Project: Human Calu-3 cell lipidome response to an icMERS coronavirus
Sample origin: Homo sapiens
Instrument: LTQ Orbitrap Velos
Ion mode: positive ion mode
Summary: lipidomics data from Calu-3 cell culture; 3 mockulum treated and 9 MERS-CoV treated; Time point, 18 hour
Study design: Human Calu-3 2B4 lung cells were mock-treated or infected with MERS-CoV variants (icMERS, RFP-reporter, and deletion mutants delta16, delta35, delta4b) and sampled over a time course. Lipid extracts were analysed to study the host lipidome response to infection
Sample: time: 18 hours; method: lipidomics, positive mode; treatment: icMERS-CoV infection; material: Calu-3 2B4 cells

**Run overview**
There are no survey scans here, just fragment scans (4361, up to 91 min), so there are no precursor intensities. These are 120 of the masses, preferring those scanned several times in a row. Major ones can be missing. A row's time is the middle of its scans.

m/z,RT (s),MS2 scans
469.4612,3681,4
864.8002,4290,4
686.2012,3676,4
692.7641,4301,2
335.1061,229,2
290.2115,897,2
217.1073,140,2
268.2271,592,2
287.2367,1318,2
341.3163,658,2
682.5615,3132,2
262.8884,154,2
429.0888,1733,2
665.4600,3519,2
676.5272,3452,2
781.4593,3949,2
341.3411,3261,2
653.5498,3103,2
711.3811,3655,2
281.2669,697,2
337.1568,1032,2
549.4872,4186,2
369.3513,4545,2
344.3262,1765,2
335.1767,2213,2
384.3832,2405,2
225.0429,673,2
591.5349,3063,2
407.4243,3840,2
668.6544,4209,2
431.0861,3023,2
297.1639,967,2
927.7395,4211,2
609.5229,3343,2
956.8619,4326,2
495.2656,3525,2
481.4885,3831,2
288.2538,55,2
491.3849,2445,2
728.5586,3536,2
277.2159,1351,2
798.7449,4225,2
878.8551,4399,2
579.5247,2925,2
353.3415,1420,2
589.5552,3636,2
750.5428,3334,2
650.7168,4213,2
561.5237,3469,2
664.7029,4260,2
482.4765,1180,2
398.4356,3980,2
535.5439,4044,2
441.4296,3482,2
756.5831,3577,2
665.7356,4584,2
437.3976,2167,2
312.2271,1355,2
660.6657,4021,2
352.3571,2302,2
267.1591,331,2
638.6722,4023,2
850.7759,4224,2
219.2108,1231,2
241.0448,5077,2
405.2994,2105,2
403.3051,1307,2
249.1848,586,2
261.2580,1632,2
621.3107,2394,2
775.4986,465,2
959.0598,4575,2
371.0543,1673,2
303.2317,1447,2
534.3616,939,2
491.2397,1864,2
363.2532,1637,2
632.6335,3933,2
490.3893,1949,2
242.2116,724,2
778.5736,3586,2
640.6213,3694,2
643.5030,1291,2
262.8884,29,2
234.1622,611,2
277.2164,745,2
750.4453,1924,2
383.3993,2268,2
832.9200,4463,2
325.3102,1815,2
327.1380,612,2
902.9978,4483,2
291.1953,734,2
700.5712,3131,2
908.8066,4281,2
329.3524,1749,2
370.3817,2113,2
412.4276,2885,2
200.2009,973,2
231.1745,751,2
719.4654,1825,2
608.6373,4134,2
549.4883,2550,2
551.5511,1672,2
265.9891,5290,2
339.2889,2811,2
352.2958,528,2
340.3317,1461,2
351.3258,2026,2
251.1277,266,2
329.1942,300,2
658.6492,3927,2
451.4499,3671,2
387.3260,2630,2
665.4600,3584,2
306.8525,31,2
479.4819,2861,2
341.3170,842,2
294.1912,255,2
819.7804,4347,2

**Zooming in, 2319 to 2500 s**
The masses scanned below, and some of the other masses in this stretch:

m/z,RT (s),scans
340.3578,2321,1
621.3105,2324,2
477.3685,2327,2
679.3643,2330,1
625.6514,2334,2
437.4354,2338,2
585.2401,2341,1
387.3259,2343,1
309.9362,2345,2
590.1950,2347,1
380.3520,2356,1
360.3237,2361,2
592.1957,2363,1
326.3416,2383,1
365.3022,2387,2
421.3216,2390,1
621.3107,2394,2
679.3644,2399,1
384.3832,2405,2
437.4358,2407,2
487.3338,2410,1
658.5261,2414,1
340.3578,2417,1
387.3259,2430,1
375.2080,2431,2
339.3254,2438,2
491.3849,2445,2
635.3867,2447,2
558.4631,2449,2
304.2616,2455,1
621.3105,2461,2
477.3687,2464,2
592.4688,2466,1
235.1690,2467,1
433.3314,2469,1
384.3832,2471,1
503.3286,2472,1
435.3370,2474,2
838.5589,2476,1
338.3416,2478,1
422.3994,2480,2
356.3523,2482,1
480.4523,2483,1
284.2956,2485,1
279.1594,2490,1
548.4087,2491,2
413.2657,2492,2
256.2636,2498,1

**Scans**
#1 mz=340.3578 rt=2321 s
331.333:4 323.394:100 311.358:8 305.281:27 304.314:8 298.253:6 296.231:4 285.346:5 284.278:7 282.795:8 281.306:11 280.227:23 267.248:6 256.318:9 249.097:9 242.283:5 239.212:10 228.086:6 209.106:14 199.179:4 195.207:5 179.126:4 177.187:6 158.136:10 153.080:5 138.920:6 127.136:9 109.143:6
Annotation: Ion formula probably C22H46NO+. This scan alone may not settle the call. Some main peaks are unassigned, so the spectrum may be mixed.

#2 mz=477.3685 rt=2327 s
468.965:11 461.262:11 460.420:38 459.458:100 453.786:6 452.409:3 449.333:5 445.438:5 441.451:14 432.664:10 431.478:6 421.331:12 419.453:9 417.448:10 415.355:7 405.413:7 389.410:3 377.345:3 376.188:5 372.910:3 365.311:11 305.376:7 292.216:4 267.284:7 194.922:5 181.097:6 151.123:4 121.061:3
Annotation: Ion formula probably C28H49N2O4+. This scan alone may not settle the call. Some main peaks are unassigned, so the spectrum may be mixed.

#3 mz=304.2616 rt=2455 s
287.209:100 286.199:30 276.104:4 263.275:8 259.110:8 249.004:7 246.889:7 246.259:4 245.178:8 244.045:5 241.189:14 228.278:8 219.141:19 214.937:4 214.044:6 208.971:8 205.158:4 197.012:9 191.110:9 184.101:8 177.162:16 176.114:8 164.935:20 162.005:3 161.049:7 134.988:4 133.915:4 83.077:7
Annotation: Ion formula probably C18H35NNaO+. This ion alone may not settle the call. Some main peaks are unassigned, so the spectrum may be mixed.

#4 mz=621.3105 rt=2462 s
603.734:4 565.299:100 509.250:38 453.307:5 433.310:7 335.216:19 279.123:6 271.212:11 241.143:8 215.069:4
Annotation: Ion formula C33H51O7P2+; adduct and structure open. This scan alone may not settle the call. Some main peaks are unassigned, so the spectrum may be mixed.

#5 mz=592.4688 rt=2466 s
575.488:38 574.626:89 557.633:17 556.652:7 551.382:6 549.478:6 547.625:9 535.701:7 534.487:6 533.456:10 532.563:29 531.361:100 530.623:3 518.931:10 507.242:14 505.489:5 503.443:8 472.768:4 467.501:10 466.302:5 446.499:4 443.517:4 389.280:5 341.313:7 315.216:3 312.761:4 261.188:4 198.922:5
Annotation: Ion formula C32H67NO6P+; adduct and structure open. This scan alone may not settle the call. Some main peaks are unassigned, so the spectrum may be mixed.

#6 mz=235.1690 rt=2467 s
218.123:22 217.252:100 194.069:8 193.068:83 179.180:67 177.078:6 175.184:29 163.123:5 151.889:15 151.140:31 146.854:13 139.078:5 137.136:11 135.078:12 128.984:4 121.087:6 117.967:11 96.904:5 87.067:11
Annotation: Ion formula probably C15H23O2+. This scan alone may not settle the call. Some main peaks are unassigned, so the spectrum may be mixed.

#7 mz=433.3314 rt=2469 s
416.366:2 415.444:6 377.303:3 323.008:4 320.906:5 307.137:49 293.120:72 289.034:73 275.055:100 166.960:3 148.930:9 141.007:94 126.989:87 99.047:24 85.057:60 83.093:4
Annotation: Ion formula probably C27H45O4+. This scan alone may not settle the call. Some main peaks are unassigned, so the spectrum may be mixed.

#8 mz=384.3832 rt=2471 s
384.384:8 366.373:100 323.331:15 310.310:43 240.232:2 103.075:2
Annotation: Assigned product ions: 366.373 C24H48NO+, 323.331 C22H43O+, 310.310 C20H40NO+. Tentatively the lipid NAE 22:0 (C24H49NO2, [M+H]+). (p = 0.52)

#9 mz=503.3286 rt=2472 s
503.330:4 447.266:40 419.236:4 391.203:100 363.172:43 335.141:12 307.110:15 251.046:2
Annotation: Fragment formulas: 391.203 C22H32O4P+, 363.172 C20H28O4P+. [M+H]+ of C30H47O4P; best candidate, uncertain: bis(2,4-ditert-butylphenyl) ethyl phosphate, CCOP(=O)(Oc1ccc(C(C)(C)C)cc1C(C)(C)C)Oc1ccc(C(C)(C)C)cc1C(C)(C)C. (p = 0.65).
Chance of each structure for C30H47O4P [M+H]+: bis(2,4-ditert-butylphenyl) ethyl phosphate, CCOP(=O)(Oc1ccc(C(C)(C)C)cc1C(C)(C)C)Oc1ccc(C(C)(C)C)cc1C(C)(C)C, p=0.65; other, p=0.35

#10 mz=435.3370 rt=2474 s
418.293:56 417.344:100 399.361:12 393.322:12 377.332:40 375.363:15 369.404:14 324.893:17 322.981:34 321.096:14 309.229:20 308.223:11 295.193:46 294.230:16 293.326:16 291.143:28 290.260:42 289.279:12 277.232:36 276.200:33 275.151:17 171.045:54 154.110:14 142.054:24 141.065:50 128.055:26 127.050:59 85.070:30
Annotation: Neutral losses: HCl to 399.361, C6H10O4 to 289.279.

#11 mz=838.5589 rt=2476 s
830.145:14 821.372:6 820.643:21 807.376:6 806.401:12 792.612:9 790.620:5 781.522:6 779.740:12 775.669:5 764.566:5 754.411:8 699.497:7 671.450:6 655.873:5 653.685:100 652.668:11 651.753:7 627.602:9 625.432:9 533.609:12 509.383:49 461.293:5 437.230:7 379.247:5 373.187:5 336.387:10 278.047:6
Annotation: Assigned ions: 509.383 C30H53O6+, 437.230 C20H38O8P+. Ion formula probably C46H81NO10P+. Some main peaks are unassigned, so the spectrum may be mixed.

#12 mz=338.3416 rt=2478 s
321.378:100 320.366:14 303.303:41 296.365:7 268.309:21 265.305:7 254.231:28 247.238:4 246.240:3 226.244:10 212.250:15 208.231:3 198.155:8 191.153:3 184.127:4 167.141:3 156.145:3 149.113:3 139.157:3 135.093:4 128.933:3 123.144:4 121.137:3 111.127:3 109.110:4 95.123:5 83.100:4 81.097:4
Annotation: Ion formula probably C22H44NO+. This scan alone may not settle the call.

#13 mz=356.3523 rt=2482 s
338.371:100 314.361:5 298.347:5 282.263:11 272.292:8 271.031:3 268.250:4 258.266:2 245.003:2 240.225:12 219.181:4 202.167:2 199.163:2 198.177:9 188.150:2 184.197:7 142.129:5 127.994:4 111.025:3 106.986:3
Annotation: Ion formula probably C22H46NO2+. Some main peaks are unassigned, so the spectrum may be mixed.

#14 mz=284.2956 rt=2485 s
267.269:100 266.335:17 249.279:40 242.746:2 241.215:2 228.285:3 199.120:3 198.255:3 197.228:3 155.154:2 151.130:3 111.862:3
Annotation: Ion formula probably C18H38NO+. (p = 0.66)

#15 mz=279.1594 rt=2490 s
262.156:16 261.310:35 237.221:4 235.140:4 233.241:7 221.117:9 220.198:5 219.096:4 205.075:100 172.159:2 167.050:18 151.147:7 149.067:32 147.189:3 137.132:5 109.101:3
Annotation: Ion formula C16H23O4+; adduct and structure open. This scan alone may not settle the call. Some main peaks are unassigned, so the spectrum may be mixed.

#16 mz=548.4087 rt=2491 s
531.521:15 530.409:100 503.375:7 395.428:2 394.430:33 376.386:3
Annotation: Ion formula probably C29H59NO6P+. This scan alone may not settle the call. Some main peaks are unassigned, so the spectrum may be mixed.

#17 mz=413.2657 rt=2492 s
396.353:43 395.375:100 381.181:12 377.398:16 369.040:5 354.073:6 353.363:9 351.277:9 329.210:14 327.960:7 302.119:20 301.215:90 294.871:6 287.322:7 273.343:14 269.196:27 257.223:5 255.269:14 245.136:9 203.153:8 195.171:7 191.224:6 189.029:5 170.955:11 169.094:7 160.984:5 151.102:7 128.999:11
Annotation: Assigned product ions: 255.269 C17H35O+, 195.171 C11H24NaO+. Ion formula probably C24H38NaO4+.

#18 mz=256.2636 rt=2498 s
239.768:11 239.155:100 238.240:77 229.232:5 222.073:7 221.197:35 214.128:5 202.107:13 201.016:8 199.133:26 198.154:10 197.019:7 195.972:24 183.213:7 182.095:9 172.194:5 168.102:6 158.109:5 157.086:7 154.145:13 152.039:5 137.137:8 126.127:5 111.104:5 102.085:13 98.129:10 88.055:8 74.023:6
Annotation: Ion formula probably C16H34NO+.

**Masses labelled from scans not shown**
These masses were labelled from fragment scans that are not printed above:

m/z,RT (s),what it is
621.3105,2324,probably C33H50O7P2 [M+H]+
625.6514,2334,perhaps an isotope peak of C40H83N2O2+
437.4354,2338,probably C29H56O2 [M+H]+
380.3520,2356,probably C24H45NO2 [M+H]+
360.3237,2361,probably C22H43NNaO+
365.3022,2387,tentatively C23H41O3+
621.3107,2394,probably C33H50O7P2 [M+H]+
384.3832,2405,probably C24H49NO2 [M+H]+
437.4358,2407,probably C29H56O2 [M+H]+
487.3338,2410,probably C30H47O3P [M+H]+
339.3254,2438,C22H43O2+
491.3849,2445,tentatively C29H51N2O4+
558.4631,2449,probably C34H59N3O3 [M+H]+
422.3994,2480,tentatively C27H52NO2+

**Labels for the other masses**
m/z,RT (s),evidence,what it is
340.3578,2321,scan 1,tentatively C22H46NO+ (the spectrum may be mixed)
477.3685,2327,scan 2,tentatively C28H49N2O4+ (the spectrum may be mixed)
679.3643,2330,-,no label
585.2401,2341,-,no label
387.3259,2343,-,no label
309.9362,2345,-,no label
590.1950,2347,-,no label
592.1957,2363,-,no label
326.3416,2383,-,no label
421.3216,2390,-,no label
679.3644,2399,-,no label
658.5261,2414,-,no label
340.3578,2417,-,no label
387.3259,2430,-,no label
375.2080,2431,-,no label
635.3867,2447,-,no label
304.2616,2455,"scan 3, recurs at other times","tentatively C18H35NNaO+ (the spectrum may be mixed) (perhaps background, or a peak's tail)"
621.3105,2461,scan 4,probably C33H51O7P2+ (the spectrum may be mixed)
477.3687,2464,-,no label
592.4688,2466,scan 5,probably C32H67NO6P+ (the spectrum may be mixed)
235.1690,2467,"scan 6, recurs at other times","tentatively C15H23O2+ (the spectrum may be mixed) (perhaps background, or a peak's tail)"
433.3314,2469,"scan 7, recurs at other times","tentatively C27H45O4+ (the spectrum may be mixed) (perhaps background, or a peak's tail)"
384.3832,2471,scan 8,"tentatively NAE 22:0, C24H49NO2 [M+H]+"
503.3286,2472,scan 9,"tentatively bis(2,4-ditert-butylphenyl) ethyl phosphate, C30H47O4P [M+H]+, usually a lab contaminant"
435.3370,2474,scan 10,no label
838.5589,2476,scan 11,tentatively C46H81NO10P+ (the spectrum may be mixed)
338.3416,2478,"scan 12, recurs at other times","tentatively C22H44NO+ (perhaps background, or a peak's tail)"
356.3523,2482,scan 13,tentatively C22H46NO2+ (the spectrum may be mixed)
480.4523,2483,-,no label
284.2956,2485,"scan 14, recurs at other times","tentatively C18H38NO+ (perhaps background, or a peak's tail)"
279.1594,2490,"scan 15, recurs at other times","probably C16H23O4+ (the spectrum may be mixed) (perhaps background, or a peak's tail)"
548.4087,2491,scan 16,tentatively C29H59NO6P+ (the spectrum may be mixed)
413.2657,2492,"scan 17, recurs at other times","tentatively C24H38NaO4+ (perhaps background, or a peak's tail)"
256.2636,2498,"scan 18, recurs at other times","tentatively C16H34NO+ (perhaps background, or a peak's tail)"